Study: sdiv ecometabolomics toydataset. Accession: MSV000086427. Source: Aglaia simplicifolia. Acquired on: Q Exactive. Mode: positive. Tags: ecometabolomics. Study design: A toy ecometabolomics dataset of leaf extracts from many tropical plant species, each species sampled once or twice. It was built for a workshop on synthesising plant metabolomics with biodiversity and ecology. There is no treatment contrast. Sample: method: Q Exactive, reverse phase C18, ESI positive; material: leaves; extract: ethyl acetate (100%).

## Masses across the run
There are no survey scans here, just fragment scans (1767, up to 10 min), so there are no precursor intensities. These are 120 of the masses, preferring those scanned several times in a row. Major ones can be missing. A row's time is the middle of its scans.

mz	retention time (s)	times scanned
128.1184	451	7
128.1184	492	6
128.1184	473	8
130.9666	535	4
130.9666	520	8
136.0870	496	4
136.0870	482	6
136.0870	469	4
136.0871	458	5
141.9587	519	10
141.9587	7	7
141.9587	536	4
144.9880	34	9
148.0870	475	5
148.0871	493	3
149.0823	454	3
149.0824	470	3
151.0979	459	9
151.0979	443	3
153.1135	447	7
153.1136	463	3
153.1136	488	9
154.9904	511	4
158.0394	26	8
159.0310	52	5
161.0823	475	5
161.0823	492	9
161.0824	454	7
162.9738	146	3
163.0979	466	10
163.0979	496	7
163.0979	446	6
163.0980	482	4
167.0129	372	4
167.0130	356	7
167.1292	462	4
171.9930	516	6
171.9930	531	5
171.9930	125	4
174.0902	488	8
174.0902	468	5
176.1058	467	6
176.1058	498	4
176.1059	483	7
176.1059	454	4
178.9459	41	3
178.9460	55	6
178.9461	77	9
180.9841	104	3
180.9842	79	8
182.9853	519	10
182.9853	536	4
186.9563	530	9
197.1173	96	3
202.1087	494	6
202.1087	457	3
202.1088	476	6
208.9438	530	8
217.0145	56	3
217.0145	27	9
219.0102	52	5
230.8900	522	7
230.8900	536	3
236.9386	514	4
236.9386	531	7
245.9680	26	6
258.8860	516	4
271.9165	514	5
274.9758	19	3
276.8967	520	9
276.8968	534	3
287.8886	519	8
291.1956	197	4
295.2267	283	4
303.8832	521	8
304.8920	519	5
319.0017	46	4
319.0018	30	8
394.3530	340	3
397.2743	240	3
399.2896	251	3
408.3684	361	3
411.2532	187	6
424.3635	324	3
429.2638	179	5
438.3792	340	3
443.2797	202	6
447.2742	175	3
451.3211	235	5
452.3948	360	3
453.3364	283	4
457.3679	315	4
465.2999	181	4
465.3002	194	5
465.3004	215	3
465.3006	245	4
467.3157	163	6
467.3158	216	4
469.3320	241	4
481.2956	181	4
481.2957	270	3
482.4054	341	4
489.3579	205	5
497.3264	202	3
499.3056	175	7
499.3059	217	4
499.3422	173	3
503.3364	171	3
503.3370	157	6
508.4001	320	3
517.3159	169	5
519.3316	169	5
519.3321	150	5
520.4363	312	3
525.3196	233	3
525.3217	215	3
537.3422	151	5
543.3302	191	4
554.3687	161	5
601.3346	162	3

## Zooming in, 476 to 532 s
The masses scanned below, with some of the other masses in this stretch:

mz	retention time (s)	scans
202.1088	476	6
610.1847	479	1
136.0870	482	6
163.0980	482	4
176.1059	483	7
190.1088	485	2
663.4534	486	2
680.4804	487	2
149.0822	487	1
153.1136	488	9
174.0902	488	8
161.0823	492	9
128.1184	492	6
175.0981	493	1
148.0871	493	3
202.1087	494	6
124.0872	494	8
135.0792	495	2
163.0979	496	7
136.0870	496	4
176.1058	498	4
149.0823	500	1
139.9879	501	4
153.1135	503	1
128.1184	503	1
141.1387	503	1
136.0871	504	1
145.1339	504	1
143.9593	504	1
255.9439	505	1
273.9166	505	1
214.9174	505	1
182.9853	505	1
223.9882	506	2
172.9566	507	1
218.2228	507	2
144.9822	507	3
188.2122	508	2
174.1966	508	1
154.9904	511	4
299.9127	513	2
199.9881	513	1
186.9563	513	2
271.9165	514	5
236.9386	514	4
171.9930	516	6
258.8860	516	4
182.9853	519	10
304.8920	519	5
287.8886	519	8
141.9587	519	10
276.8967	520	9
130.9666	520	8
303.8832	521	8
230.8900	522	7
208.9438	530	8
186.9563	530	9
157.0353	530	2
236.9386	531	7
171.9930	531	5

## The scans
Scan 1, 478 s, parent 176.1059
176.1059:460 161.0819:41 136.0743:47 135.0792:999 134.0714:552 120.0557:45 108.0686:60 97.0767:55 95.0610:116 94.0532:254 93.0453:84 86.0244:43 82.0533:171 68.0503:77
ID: Small ions: 134.0714 C7H8N3+, 97.0767 C5H9N2+, 68.0503 C4H6N+. No formula scored well. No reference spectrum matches.

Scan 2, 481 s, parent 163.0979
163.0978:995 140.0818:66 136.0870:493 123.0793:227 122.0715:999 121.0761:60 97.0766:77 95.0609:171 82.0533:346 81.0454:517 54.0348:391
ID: The ion is C8H11N4+. (p = 1.00).
Fragment ions:
- 54.0348: C3H4N+
- 81.0454: C4H5N2+ (loss of C4H6N2)
- 95.0609: C5H7N2+ (loss of C3H4N2)
- 97.0766: C5H9N2+ (loss of C3H2N2)
- 121.0761: C7H9N2+ (loss of CH2N2)
- 122.0715: C6H8N3+ (loss of C2H3N)
- 123.0793: C6H9N3+•
- 136.0870: C7H10N3+ (loss of HCN)
- 163.0978: C8H11N4+ (precursor)

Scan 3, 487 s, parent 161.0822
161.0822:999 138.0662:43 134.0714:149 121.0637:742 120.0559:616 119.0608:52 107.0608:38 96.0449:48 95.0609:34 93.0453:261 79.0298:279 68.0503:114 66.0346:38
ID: The ion is C8H9N4+. (p = 1.00).
Fragment ions:
- 66.0346: C4H4N+ (loss of C4H5N3)
- 68.0503: C4H6N+ (loss of C4H3N3)
- 79.0298: C4H3N2+ (loss of C4H6N2)
- 93.0453: C5H5N2+ (loss of C3H4N2)
- 95.0609: C5H7N2+ (loss of C3H2N2)
- 107.0608: C6H7N2+ (loss of C2H2N2)
- 119.0608: C7H7N2+ (loss of CH2N2)
- 120.0559: C6H6N3+ (loss of C2H3N)
- 121.0637: C6H7N3+•
- 134.0714: C7H8N3+ (loss of HCN)
- 161.0822: C8H9N4+ (precursor)

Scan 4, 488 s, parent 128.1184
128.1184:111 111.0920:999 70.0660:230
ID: Ion C6H14N3+, likely [M+H]+ of C6H13N3; structure open. (p = 0.90).
Structure candidates for C6H13N3 [M+H]+, most likely first:
- 2-(2-methyl-4,5-dihydroimidazol-1-yl)ethanamine, CC1=NCCN1CCN: 0.23
- (2-methyl-1,4,5,6-tetrahydropyrimidin-6-yl)methanamine, CC1=NCCC(CN)N1: 0.06
- 2,6-dimethyl-1,4,5,6-tetrahydropyrimidin-4-amine, CC1=NC(N)CC(C)N1: 0.04
- something else: 0.67
Fragment ions:
- 70.0660: C4H8N+ (loss of C2H6N2)
- 111.0920: C6H11N2+ (loss of NH3)
- 128.1184: C6H14N3+ (precursor)

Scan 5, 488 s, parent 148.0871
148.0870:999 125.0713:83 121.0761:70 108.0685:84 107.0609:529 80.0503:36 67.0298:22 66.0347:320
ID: The ion is C8H10N3+. (p = 1.00).
Fragment ions:
- 66.0347: C4H4N+ (loss of C4H6N2)
- 67.0298: C3H3N2+ (loss of C5H7N)
- 80.0503: C5H6N+ (loss of C3H4N2)
- 107.0609: C6H7N2+ (loss of C2H3N)
- 108.0685: C6H8N2+•
- 121.0761: C7H9N2+ (loss of HCN)
- 148.0870: C8H10N3+ (precursor)

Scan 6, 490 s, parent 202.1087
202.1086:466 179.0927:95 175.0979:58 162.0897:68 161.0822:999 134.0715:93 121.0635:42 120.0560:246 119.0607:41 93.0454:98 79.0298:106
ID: The ion is C10H12N5+. (p = 0.99).
Fragment ions:
- 79.0298: C4H3N2+
- 93.0454: C5H5N2+
- 119.0607: C7H7N2+ (loss of C3H5N3)
- 120.0560: C6H6N3+ (loss of C4H6N2)
- 134.0715: C7H8N3+ (loss of C3H4N2)
- 161.0822: C8H9N4+ (loss of C2H3N)
- 175.0979: C9H11N4+ (loss of HCN)
- 202.1086: C10H12N5+ (precursor)

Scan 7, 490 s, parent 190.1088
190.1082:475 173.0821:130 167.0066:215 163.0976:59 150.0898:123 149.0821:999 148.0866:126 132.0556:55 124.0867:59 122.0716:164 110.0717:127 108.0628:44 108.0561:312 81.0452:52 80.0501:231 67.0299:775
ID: The ion is C9H12N5+. (p = 0.99).
Fragment ions:
- 67.0299: C3H3N2+
- 80.0501: C5H6N+
- 81.0452: C4H5N2+
- 108.0561: C5H6N3+ (loss of C4H6N2)
- 110.0717: C5H8N3+ (loss of C4H4N2)
- 122.0716: C6H8N3+ (loss of C3H4N2)
- 124.0867: C6H10N3+ (loss of C3H2N2)
- 132.0556: C7H6N3+ (loss of C2H6N2)
- 148.0866: C8H10N3+ (loss of CH2N2)
- 149.0821: C7H9N4+ (loss of C2H3N)
- 150.0898: C7H10N4+•
- 163.0976: C8H11N4+ (loss of HCN)
- 173.0821: C9H9N4+ (loss of NH3)
- 190.1082: C9H12N5+ (precursor)

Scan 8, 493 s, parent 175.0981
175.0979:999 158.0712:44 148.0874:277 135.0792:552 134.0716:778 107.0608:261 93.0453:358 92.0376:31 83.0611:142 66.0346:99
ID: The ion is C9H11N4+. (p = 0.99).
Fragment ions:
- 66.0346: C4H4N+
- 83.0611: C4H7N2+ (loss of C5H4N2)
- 93.0453: C5H5N2+ (loss of C4H6N2)
- 107.0608: C6H7N2+ (loss of C3H4N2)
- 134.0716: C7H8N3+ (loss of C2H3N)
- 135.0792: C7H9N3+•
- 148.0874: C8H10N3+ (loss of HCN)
- 158.0712: C9H8N3+ (loss of NH3)
- 175.0979: C9H11N4+ (precursor)

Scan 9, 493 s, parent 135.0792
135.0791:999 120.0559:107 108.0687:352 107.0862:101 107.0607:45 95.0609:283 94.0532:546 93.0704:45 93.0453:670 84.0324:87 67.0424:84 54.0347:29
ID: Neutral losses: HCN to 108.0687. Small ions: 120.0559 C6H6N3+, 107.0862 C8H11+, 107.0607 C6H7N2+, 95.0609 C5H7N2+, 93.0704 C7H9+, 93.0453 C5H5N2+. No formula scored well. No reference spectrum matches.

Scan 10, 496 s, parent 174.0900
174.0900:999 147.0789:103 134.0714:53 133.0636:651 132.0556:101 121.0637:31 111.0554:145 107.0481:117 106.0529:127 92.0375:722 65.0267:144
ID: Neutral losses: HCN to 147.0789. Small ions: 134.0714 C7H8N3+, 132.0556 C7H6N3+. No formula scored well. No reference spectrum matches.

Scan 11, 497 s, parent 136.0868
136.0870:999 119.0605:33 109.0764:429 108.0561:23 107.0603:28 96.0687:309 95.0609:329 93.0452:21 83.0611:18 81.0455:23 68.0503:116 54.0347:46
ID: The ion is C7H10N3+. (p = 1.00).
Fragment ions:
- 54.0347: C3H4N+ (loss of C4H6N2)
- 68.0503: C4H6N+ (loss of C3H4N2)
- 81.0455: C4H5N2+ (loss of C3H5N)
- 83.0611: C4H7N2+ (loss of C3H3N)
- 93.0452: C5H5N2+ (loss of C2H5N)
- 95.0609: C5H7N2+ (loss of C2H3N)
- 107.0603: C6H7N2+ (loss of CH3N)
- 108.0561: C5H6N3+ (loss of C2H4)
- 109.0764: C6H9N2+ (loss of HCN)
- 119.0605: C7H7N2+ (loss of NH3)
- 136.0870: C7H10N3+ (precursor)

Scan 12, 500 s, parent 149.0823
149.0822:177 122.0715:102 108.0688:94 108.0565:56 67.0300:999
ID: The ion is C7H9N4+. (p = 1.00).
Fragment ions:
- 67.0300: C3H3N2+ (loss of C4H6N2)
- 108.0565: C5H6N3+ (loss of C2H3N)
- 122.0715: C6H8N3+ (loss of HCN)
- 149.0822: C7H9N4+ (precursor)

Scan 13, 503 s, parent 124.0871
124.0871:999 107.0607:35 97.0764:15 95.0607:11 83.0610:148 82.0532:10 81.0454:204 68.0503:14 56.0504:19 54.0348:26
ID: The ion is C6H10N3+. (p = 1.00).
Fragment ions:
- 54.0348: C3H4N+ (loss of C3H6N2)
- 56.0504: C3H6N+ (loss of C3H4N2)
- 68.0503: C4H6N+ (loss of C2H4N2)
- 81.0454: C4H5N2+ (loss of C2H5N)
- 83.0610: C4H7N2+ (loss of C2H3N)
- 95.0607: C5H7N2+ (loss of CH3N)
- 97.0764: C5H9N2+ (loss of HCN)
- 107.0607: C6H7N2+ (loss of NH3)
- 124.0871: C6H10N3+ (precursor)

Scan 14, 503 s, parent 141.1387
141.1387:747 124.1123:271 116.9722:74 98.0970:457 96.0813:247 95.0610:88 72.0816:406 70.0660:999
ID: Ion C8H17N2+, likely [M+H]+ of C8H16N2; structure open. (p = 0.71).
Fragment ions:
- 70.0660: C4H8N+ (loss of C4H9N)
- 72.0816: C4H10N+ (loss of C4H7N)
- 96.0813: C6H10N+ (loss of C2H7N)
- 98.0970: C6H12N+ (loss of C2H5N)
- 124.1123: C8H14N+ (loss of NH3)
- 141.1387: C8H17N2+ (precursor)

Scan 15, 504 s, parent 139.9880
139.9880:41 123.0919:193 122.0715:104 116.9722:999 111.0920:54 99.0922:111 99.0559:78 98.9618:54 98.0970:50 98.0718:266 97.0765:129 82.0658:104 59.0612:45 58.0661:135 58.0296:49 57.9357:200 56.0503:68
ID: Probably not a sample metabolite as such: nickel adduct ion, NiC4H6N2+. (p = 0.60)

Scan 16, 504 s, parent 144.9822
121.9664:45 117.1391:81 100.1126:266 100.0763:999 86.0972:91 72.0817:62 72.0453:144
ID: Likely inorganic or metal-containing ion. A better scan would help confirm this. (p = 0.77)

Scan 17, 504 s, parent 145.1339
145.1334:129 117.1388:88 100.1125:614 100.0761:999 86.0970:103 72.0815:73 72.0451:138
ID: Ion C7H17N2O+, likely [M+H]+ of C7H16N2O; structure open. (p = 0.85).
Fragment ions:
- 72.0451: C3H6NO+ (loss of C4H11N)
- 72.0815: C4H10N+ (loss of C3H7NO)
- 86.0970: C5H12N+ (loss of C2H5NO)
- 100.0761: C5H10NO+ (loss of C2H7N)
- 100.1125: C6H14N+ (loss of CH3NO)
- 117.1388: C6H17N2+ (loss of CO)
- 145.1334: C7H17N2O+ (precursor)

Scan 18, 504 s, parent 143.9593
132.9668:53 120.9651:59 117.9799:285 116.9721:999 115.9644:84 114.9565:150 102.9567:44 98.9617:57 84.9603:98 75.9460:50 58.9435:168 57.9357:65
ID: Likely inorganic or metal-containing ion. (p = 0.80)

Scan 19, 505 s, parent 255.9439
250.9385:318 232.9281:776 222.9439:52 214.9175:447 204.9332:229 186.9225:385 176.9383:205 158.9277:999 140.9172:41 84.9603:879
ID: Likely inorganic or metal-containing ion. (p = 0.80)

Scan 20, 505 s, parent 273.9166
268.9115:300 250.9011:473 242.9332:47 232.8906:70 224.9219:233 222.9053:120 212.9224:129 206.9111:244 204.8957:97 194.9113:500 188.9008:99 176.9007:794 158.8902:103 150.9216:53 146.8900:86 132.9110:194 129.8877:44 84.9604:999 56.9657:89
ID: Likely inorganic or metal-containing ion. (p = 0.80)

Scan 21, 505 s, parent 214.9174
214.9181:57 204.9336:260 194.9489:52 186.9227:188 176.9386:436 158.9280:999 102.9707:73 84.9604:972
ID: Likely inorganic or metal-containing ion. (p = 0.80)

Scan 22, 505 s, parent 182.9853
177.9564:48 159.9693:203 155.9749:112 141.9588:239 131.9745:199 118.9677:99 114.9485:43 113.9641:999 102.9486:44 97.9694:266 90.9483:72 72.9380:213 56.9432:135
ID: Likely inorganic or metal-containing ion. (p = 0.80)

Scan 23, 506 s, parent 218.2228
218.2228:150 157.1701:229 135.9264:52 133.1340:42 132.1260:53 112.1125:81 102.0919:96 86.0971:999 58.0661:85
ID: Ion C11H28N3O+, likely [M+H]+ of C11H27N3O; structure open. (p = 0.91). Likely class: Organonitrogen compounds.
Fragment ions:
- 58.0661: C3H8N+
- 86.0971: C5H12N+
- 102.0919: C5H12NO+
- 112.1125: C7H14N+
- 133.1340: C6H17N2O+ (loss of C5H11N)
- 157.1701: C9H21N2+ (loss of C2H7NO)
- 218.2228: C11H28N3O+ (precursor)

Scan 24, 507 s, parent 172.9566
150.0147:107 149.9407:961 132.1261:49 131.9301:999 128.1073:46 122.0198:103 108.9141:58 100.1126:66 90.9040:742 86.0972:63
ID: Likely inorganic or metal-containing ion. (p = 0.80)

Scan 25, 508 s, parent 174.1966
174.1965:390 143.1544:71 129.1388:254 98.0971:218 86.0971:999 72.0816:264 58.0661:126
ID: Ion C9H24N3+, likely [M+H]+ of C9H23N3; structure open. (p = 0.99). Likely class: Organonitrogen compounds.
Structure candidates for C9H23N3 [M+H]+, most likely first:
- N'-[3-(dimethylamino)propyl]butane-1,4-diamine, CN(C)CCCNCCCCN (in silico): 0.13
- PMDTA, CN(C)CCN(C)CCN(C)C: 0.03
- something else: 0.84
Fragment ions:
- 58.0661: C3H8N+
- 72.0816: C4H10N+
- 86.0971: C5H12N+ (loss of C4H12N2)
- 129.1388: C7H17N2+ (loss of C2H7N)
- 143.1544: C8H19N2+ (loss of CH5N)
- 174.1965: C9H24N3+ (precursor)

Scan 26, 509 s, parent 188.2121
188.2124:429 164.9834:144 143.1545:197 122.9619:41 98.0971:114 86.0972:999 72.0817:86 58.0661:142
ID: The ion is C10H26N3+. (p = 1.00). Likely class: Organonitrogen compounds.
Fragment ions:
- 58.0661: C3H8N+
- 72.0817: C4H10N+
- 86.0972: C5H12N+
- 98.0971: C6H12N+
- 143.1545: C8H19N2+ (loss of C2H7N)
- 188.2124: C10H26N3+ (precursor)

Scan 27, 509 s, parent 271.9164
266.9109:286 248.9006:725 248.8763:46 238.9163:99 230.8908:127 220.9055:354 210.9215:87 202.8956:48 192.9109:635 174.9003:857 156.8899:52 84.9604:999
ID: Likely inorganic or metal-containing ion. (p = 0.80)

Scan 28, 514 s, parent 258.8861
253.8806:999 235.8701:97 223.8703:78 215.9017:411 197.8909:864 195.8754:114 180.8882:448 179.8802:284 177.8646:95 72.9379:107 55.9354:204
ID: Likely inorganic or metal-containing ion. (p = 0.80)

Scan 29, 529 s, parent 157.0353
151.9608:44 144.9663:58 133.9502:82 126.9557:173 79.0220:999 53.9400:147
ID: The ion is C4H13O2S2+. (p = 0.99).
Fragment ions:
- 79.0220: C2H7OS+ (loss of C2H6OS)

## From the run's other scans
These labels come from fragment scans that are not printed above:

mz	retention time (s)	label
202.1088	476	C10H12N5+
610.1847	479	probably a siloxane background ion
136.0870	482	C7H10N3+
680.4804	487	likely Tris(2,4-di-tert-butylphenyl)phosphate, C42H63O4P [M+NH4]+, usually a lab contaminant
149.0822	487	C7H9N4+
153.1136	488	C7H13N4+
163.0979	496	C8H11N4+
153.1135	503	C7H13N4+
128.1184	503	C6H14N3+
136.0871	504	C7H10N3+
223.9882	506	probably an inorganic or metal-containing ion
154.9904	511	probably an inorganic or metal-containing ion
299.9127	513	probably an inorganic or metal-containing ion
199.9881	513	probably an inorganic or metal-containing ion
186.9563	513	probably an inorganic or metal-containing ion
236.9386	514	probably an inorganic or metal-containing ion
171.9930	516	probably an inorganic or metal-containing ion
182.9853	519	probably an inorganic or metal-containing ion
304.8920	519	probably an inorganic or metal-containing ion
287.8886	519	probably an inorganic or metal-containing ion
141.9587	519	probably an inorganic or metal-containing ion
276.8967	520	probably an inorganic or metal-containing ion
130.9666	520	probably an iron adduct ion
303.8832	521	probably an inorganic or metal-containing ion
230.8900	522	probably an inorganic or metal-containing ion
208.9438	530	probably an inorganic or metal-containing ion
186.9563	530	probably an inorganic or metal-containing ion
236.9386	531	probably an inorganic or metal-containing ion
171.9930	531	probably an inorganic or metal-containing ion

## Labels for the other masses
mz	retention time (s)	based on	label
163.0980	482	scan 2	C8H11N4+
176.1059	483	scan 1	unknown
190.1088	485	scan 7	C9H12N5+
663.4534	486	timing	probably [M+H]+ of the molecule that gives 680.4804 (likely Tris(2,4-di-tert-butylphenyl)phosphate), usually a lab contaminant
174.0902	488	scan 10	unknown
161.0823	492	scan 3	C8H9N4+
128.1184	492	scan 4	probably C6H13N3 [M+H]+
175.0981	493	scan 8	C9H11N4+
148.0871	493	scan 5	C8H10N3+
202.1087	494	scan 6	C10H12N5+
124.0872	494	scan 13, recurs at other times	C6H10N3+ (perhaps background, or a peak's tail)
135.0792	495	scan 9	unknown
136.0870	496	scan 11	C7H10N3+
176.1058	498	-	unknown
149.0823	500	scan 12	C7H9N4+
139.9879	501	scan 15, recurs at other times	probably a nickel adduct ion (perhaps background, or a peak's tail)
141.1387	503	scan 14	probably C8H16N2 [M+H]+
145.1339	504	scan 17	probably C7H16N2O [M+H]+
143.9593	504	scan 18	probably an inorganic or metal-containing ion
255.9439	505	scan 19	probably an inorganic or metal-containing ion
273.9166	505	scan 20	probably an inorganic or metal-containing ion
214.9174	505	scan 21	probably an inorganic or metal-containing ion
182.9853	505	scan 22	probably an inorganic or metal-containing ion
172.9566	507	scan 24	probably an inorganic or metal-containing ion
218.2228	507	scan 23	probably C11H27N3O [M+H]+
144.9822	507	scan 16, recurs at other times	probably an inorganic or metal-containing ion (perhaps background, or a peak's tail)
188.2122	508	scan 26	C10H26N3+
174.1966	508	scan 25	probably C9H23N3 [M+H]+
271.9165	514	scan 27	probably an inorganic or metal-containing ion
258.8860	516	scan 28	probably an inorganic or metal-containing ion
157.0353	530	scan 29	C4H13O2S2+

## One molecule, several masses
- At 487 s, 2 masses probably come from one molecule, likely Tris(2,4-di-tert-butylphenyl)phosphate (C42H63O4P), usually a lab contaminant: 680.4804 [M+NH4]+ and 663.4534 [M+H]+.